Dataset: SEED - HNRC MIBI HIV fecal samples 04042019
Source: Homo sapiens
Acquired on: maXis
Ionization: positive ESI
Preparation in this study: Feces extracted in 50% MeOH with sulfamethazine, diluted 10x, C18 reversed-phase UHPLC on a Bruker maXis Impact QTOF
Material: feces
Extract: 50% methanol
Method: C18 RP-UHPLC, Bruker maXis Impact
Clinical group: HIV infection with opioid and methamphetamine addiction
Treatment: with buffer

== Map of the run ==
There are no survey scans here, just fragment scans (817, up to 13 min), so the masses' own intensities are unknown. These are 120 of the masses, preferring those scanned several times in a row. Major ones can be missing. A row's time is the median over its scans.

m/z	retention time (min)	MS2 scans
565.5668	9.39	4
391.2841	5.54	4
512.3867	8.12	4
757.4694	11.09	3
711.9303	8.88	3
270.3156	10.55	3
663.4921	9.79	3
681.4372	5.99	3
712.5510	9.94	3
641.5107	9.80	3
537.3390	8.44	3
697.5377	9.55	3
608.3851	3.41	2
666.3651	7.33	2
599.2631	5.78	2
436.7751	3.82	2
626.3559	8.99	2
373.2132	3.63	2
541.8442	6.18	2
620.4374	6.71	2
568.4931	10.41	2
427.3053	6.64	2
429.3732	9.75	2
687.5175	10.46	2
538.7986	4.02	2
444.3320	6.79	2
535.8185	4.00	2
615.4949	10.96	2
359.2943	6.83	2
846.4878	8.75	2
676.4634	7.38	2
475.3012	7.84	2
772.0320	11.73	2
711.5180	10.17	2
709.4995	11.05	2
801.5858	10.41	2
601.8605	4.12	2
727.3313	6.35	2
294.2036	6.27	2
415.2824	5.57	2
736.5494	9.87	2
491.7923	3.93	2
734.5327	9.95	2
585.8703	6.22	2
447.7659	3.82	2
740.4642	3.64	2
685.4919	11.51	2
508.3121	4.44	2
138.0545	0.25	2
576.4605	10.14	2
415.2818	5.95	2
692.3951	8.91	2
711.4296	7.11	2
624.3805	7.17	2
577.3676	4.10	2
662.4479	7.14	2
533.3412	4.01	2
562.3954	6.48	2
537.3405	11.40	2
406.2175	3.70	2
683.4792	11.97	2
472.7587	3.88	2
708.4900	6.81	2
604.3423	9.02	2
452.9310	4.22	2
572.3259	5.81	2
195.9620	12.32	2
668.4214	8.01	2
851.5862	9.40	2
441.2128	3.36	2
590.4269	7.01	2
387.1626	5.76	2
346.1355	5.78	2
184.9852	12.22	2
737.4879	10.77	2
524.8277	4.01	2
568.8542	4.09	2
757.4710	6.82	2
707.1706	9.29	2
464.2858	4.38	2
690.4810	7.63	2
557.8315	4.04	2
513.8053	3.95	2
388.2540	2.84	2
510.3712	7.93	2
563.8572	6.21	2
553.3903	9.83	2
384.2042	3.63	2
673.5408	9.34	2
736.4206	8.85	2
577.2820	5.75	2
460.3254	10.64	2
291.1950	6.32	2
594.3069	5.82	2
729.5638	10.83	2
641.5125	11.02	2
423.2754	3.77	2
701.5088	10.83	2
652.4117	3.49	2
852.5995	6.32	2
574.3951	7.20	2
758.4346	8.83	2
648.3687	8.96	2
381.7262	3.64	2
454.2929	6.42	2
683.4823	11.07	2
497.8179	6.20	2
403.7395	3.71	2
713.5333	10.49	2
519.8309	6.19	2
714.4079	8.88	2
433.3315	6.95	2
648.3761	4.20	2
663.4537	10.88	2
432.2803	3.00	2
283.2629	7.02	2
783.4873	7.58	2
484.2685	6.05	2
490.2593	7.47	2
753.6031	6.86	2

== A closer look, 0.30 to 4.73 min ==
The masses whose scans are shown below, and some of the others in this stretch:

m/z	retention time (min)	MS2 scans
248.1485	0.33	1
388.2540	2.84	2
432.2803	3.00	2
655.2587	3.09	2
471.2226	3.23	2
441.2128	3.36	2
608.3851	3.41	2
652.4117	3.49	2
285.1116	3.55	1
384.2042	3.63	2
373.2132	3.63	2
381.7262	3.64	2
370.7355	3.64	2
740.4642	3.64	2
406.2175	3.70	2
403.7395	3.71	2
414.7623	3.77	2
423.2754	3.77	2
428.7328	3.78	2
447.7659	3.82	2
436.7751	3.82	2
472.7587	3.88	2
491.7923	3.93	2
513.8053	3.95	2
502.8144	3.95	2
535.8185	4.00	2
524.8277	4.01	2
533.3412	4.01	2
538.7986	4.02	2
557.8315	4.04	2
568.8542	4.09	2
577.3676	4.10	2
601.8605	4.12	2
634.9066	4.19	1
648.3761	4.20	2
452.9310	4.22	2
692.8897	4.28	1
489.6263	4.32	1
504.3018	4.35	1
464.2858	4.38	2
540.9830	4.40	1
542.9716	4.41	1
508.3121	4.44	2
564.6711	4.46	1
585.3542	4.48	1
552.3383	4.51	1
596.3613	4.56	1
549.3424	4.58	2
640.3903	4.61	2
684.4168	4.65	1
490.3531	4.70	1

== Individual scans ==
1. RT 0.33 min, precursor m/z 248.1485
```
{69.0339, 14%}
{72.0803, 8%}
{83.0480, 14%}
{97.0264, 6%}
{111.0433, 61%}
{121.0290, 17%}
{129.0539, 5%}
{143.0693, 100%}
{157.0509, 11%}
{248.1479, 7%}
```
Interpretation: By mass alone: 72.0803 C4H10N+, 69.0339 C4H5O+.

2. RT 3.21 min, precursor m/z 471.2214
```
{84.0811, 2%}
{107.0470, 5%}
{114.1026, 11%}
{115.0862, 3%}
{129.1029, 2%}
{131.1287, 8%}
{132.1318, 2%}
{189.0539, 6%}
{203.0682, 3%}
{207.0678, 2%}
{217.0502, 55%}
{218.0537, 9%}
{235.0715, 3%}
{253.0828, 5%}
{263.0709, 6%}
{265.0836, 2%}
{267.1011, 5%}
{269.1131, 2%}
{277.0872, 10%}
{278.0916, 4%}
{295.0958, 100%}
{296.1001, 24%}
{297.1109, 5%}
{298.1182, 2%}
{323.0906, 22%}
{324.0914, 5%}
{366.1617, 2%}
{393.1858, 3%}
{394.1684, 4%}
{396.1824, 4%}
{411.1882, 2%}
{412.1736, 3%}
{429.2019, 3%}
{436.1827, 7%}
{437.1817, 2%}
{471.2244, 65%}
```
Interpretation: Ion C24H31N4O6+, likely [M+H]+ of C24H30N4O6; structure open. (p = 0.76).
Assigned peaks: 114.1026 = C5H12N3+; 131.1287 = C5H15N4+; 189.0539 = C11H9O3+; 267.1011 = C17H15O3+; 295.0958 = C18H15O4+; 297.1109 = C18H17O4+; 323.0906 = C19H15O5+; 471.2244 = C24H31N4O6+ precursor

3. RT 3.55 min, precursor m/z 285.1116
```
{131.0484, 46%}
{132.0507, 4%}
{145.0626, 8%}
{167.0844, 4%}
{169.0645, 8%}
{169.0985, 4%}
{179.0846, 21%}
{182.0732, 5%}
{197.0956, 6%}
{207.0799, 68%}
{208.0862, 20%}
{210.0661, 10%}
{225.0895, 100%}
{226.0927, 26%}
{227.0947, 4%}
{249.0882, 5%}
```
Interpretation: Ion formula C17H17O4+; adduct and structure open.

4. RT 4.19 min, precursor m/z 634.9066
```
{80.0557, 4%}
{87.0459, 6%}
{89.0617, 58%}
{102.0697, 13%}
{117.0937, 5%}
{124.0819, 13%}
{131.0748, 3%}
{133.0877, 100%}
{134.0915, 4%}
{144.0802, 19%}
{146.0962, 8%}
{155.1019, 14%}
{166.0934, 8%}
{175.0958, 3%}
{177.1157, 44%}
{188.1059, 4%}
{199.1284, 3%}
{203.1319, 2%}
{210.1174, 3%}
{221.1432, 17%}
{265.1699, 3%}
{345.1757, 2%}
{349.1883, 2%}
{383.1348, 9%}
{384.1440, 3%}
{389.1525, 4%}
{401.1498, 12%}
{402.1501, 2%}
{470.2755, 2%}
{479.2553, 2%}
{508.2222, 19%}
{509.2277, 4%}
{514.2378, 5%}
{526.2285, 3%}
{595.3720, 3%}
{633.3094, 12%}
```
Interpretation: By mass alone: 146.0962 C10H12N+, 144.0802 C10H10N+.

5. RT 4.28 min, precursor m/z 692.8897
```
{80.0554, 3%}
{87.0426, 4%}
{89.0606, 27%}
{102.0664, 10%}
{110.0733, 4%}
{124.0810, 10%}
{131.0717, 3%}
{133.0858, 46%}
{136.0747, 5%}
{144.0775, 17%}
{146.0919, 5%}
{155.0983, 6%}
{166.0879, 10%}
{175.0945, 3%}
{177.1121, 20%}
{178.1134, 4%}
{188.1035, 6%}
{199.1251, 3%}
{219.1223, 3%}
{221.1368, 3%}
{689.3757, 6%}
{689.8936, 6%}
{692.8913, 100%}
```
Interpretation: By mass alone: 146.0919 C5H12N3O2+, 133.0858 C6H13O3+. Possible markers: 133.0858 (polyethylene glycol unit).

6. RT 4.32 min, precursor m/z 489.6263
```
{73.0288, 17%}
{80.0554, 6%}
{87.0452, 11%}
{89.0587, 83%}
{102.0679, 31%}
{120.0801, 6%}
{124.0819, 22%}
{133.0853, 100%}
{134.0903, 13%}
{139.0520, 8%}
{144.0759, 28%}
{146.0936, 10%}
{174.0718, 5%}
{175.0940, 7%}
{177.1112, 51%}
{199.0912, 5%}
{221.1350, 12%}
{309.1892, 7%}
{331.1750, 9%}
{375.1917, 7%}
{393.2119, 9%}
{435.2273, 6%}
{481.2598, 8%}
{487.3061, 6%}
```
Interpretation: By mass alone: 144.0759 C5H10N3O2+, 133.0853 C6H13O3+, 120.0801 C8H10N+, 73.0288 C3H5O2+. Possible markers: 133.0853 (polyethylene glycol unit).

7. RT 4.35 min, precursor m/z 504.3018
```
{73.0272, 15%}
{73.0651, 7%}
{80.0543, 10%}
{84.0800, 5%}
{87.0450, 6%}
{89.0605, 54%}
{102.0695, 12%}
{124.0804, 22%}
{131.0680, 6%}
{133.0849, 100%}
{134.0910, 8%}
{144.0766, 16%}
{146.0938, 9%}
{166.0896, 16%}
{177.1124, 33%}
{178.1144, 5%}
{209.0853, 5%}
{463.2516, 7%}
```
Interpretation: By mass alone: 144.0766 C5H10N3O2+, 73.0651 C4H9O+.

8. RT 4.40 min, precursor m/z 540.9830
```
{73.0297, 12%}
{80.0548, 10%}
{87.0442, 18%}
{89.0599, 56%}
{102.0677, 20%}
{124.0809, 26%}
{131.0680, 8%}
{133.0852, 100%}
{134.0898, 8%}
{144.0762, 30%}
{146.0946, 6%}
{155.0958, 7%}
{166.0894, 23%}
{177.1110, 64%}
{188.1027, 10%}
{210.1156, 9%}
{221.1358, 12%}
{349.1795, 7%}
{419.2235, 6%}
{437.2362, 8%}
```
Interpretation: By mass alone: 144.0762 C5H10N3O2+, 133.0852 C6H13O3+, 89.0599 C4H9O2+, 87.0442 C4H7O2+. Possible markers: 133.0852 (polyethylene glycol unit), 89.0599 (polyethylene glycol unit).

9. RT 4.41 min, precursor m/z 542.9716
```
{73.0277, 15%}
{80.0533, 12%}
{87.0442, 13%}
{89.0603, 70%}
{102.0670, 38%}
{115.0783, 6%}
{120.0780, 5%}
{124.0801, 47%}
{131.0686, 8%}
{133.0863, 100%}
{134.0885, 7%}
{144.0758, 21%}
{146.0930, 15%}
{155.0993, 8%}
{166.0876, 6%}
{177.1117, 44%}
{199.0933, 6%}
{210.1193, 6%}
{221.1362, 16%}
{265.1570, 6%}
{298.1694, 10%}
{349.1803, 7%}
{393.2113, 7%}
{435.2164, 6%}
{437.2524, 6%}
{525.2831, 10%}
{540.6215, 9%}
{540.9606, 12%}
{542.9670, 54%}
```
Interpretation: By mass alone: 87.0442 C4H7O2+, 73.0277 C3H5O2+.

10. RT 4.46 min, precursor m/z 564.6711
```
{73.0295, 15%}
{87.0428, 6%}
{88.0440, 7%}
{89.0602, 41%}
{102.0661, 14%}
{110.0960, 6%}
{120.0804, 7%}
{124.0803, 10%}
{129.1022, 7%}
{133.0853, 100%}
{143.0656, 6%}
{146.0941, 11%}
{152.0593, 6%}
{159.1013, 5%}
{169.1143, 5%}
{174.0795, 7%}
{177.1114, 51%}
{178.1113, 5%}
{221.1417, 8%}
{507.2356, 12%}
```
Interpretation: By mass alone: 159.1013 C8H15O3+, 133.0853 C6H13O3+, 129.1022 C6H13N2O+, 120.0804 C8H10N+, 110.0960 C7H12N+, 102.0661 C3H8N3O+. Possible markers: 133.0853 (polyethylene glycol unit).

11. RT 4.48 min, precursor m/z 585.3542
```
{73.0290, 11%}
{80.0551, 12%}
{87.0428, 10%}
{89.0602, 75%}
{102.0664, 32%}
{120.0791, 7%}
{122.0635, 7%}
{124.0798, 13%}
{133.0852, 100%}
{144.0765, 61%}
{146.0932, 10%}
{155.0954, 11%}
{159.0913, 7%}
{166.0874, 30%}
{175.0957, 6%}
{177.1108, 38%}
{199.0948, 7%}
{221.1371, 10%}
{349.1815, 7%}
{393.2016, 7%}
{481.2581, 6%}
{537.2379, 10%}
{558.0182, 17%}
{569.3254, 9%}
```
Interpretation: By mass alone: 159.0913 C10H11N2+, 144.0765 C5H10N3O2+, 102.0664 C3H8N3O+.

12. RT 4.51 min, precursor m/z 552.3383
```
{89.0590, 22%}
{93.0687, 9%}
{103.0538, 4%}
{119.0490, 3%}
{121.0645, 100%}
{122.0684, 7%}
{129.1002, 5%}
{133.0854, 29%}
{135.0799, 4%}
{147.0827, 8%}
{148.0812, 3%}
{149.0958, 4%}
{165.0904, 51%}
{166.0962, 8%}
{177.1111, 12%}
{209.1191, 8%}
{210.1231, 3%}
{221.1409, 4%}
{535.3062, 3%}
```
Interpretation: [M+NH4]+ of C26H46O11, probably OCCOCCOCCOCCOCCOCCOCCOCCOCCOCCOc1ccccc1. (p = 0.73). Likely class: Phenol ethers.
Structure candidates for C26H46O11 [M+NH4]+, most likely first: OCCOCCOCCOCCOCCOCCOCCOCCOCCOCCOc1ccccc1 (73%); not listed (27%)
Assigned peaks: 89.0590 = C4H9O2+; 93.0687 = C7H9+; 103.0538 = C8H7+; 121.0645 = C8H9O+; 133.0854 = C6H13O3+; 149.0958 = C10H13O+; 165.0904 = C10H13O2+; 177.1111 = C8H17O4+

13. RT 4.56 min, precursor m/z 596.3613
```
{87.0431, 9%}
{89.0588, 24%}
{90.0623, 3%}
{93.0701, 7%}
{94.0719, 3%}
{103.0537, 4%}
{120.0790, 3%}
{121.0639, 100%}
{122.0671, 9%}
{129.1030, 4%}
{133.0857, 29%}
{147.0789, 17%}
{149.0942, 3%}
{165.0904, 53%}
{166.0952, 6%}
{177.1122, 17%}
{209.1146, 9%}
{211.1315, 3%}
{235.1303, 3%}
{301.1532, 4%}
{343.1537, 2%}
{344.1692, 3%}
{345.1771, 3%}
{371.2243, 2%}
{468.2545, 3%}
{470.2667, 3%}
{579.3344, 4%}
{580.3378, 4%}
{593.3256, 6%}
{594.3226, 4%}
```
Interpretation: [M+NH4]+ of C28H50O12, probably OCCOCCOCCOCCOCCOCCOCCOCCOCCOCCOCCOc1ccccc1. (p = 0.74). Likely class: Phenol ethers.
Structure candidates for C28H50O12 [M+NH4]+, most likely first: OCCOCCOCCOCCOCCOCCOCCOCCOCCOCCOCCOc1ccccc1 (74%); not listed (26%)
Assigned peaks: 87.0431 = C4H7O2+; 89.0588 = C4H9O2+; 93.0701 = C7H9+; 121.0639 = C8H9O+; 133.0857 = C6H13O3+; 165.0904 = C10H13O2+; 177.1122 = C8H17O4+

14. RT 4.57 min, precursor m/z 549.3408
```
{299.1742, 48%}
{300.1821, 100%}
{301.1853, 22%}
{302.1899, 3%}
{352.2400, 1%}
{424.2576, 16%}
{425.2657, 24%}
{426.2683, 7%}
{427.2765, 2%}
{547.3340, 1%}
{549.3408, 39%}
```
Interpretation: Ion C32H45N4O4+, likely [M+H]+ of C32H44N4O4; structure open. (p = 0.81). Likely class: Tetrapyrroles and derivatives. This scan alone may not settle the call.
Assigned peaks: 299.1742 = C18H23N2O2+; 300.1821 = C18H24N2O2+•; 424.2576 = C25H34N3O3+; 425.2657 = C25H35N3O3+•

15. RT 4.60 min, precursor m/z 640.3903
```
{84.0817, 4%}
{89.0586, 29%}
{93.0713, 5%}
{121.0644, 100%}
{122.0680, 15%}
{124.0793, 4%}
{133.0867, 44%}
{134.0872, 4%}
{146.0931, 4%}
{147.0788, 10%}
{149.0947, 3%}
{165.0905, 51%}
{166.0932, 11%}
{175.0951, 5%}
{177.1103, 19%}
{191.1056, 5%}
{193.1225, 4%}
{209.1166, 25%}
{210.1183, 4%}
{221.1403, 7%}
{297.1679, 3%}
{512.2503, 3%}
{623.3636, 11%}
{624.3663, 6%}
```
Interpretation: [M+NH4]+ of C30H54O13, probably OCCOCCOCCOCCOCCOCCOCCOCCOCCOCCOCCOCCOc1ccccc1. (p = 0.70). Likely class: Phenol ethers. This scan alone may not settle the call.
Structure candidates for C30H54O13 [M+NH4]+, most likely first: OCCOCCOCCOCCOCCOCCOCCOCCOCCOCCOCCOCCOc1ccccc1 (70%); not listed (30%)
Assigned peaks: 89.0586 = C4H9O2+; 121.0644 = C8H9O+; 165.0905 = C10H13O2+; 175.0951 = C8H15O4+; 191.1056 = C12H15O2+; 209.1166 = C12H17O3+; 623.3636 = C30H55O13+ loss of NH3

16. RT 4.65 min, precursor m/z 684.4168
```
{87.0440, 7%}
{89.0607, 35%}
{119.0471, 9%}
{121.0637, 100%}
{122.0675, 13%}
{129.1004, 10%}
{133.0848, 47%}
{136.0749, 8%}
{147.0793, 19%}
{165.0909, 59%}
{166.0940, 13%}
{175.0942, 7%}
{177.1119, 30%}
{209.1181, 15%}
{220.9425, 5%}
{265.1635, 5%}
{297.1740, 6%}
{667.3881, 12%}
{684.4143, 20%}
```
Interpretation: [M+NH4]+ of C32H58O14; best candidate, uncertain: OCCOCCOCCOCCOCCOCCOCCOCCOCCOCCOCCOCCOCCOc1ccccc1. This scan alone may not settle the call. (p = 0.62).
Structure candidates for C32H58O14 [M+NH4]+, most likely first: OCCOCCOCCOCCOCCOCCOCCOCCOCCOCCOCCOCCOCCOc1ccccc1 (62%); not listed (38%)
Assigned peaks: 87.0440 = C4H7O2+; 121.0637 = C8H9O+; 133.0848 = C6H13O3+; 147.0793 = C10H11O+; 165.0909 = C10H13O2+; 177.1119 = C8H17O4+; 265.1635 = C12H25O6+; 667.3881 = C32H59O14+ loss of NH3; 684.4143 = C32H62NO14+ precursor

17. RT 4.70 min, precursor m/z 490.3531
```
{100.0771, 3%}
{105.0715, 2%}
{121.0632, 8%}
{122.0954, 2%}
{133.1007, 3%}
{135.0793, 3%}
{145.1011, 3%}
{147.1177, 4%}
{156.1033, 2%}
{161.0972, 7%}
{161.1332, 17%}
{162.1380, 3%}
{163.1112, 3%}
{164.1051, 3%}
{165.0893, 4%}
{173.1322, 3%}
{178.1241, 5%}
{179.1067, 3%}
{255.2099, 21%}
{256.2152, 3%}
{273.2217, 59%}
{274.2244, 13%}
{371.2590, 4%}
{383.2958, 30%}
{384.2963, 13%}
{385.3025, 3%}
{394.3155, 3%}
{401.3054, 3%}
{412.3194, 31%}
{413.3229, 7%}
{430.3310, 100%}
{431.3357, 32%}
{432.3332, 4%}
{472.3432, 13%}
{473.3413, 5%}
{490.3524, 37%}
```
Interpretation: Ion C29H48NO5+, likely [M+H]+ of C29H47NO5; structure open. This scan alone may not settle the call. (p = 0.71).
Assigned peaks: 255.2099 = C19H27+; 273.2217 = C19H29O+; 412.3194 = C27H42NO2+ loss of C2H6O3; 430.3310 = C27H44NO3+ loss of C2H4O2; 490.3524 = C29H48NO5+ precursor

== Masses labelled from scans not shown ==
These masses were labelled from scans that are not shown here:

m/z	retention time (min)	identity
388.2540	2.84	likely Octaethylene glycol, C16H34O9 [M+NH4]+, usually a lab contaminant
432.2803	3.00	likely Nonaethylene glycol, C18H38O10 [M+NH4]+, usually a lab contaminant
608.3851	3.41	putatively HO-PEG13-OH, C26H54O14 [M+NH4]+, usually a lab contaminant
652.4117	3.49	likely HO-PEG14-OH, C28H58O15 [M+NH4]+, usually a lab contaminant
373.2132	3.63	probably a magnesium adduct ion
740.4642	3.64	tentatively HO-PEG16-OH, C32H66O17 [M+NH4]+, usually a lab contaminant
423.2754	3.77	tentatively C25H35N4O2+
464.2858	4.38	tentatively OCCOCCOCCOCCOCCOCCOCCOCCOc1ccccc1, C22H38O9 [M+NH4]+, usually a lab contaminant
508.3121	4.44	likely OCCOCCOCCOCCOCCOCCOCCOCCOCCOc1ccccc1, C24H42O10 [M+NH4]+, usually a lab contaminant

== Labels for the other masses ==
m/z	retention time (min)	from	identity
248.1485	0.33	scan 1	unknown
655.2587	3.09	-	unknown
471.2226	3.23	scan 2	probably C24H30N4O6 [M+H]+
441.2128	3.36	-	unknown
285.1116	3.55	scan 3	probably C17H17O4+
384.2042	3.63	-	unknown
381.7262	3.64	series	likely an ethoxylated polymer, one of a series with steps of C2H4O
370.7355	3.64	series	likely an ethoxylated polymer, one of a series with steps of C2H4O
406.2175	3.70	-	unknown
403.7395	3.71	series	likely an ethoxylated polymer, one of a series with steps of C2H4O
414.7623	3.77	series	likely an ethoxylated polymer, one of a series with steps of C2H4O
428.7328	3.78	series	likely an ethoxylated polymer, one of a series with steps of C2H4O
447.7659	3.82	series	likely an ethoxylated polymer, one of a series with steps of C2H4O
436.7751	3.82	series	likely an ethoxylated polymer, one of a series with steps of C2H4O
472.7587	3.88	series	likely an ethoxylated polymer, one of a series with steps of C2H4O
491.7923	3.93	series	likely an ethoxylated polymer, one of a series with steps of C2H4O
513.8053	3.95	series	likely an ethoxylated polymer, one of a series with steps of C2H4O
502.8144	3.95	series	likely an ethoxylated polymer, one of a series with steps of C2H4O
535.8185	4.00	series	likely an ethoxylated polymer, one of a series with steps of C2H4O
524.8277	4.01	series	likely an ethoxylated polymer, one of a series with steps of C2H4O
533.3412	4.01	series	likely an ethoxylated polymer, one of a series with steps of C2H4O
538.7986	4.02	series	likely an ethoxylated polymer, one of a series with steps of C2H4O
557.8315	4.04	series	likely an ethoxylated polymer, one of a series with steps of C2H4O
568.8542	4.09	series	likely an ethoxylated polymer, one of a series with steps of C2H4O
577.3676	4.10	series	likely an ethoxylated polymer, one of a series with steps of C2H4O
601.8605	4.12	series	likely an ethoxylated polymer, one of a series with steps of C2H4O
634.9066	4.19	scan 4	unknown
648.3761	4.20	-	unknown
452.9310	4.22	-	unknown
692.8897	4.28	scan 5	unknown
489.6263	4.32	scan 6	unknown
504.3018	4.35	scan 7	unknown
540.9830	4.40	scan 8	unknown
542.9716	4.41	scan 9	unknown
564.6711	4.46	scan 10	unknown
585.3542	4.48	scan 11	unknown
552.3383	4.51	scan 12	likely OCCOCCOCCOCCOCCOCCOCCOCCOCCOCCOc1ccccc1, C26H46O11 [M+NH4]+, usually a lab contaminant
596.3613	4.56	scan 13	likely OCCOCCOCCOCCOCCOCCOCCOCCOCCOCCOCCOc1ccccc1, C28H50O12 [M+NH4]+, usually a lab contaminant
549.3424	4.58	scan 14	probably C32H44N4O4 [M+H]+
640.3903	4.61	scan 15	likely OCCOCCOCCOCCOCCOCCOCCOCCOCCOCCOCCOCCOc1ccccc1, C30H54O13 [M+NH4]+, usually a lab contaminant
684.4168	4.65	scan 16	tentatively OCCOCCOCCOCCOCCOCCOCCOCCOCCOCCOCCOCCOCCOc1ccccc1, C32H58O14 [M+NH4]+, usually a lab contaminant
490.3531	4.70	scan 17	probably C29H47NO5 [M+H]+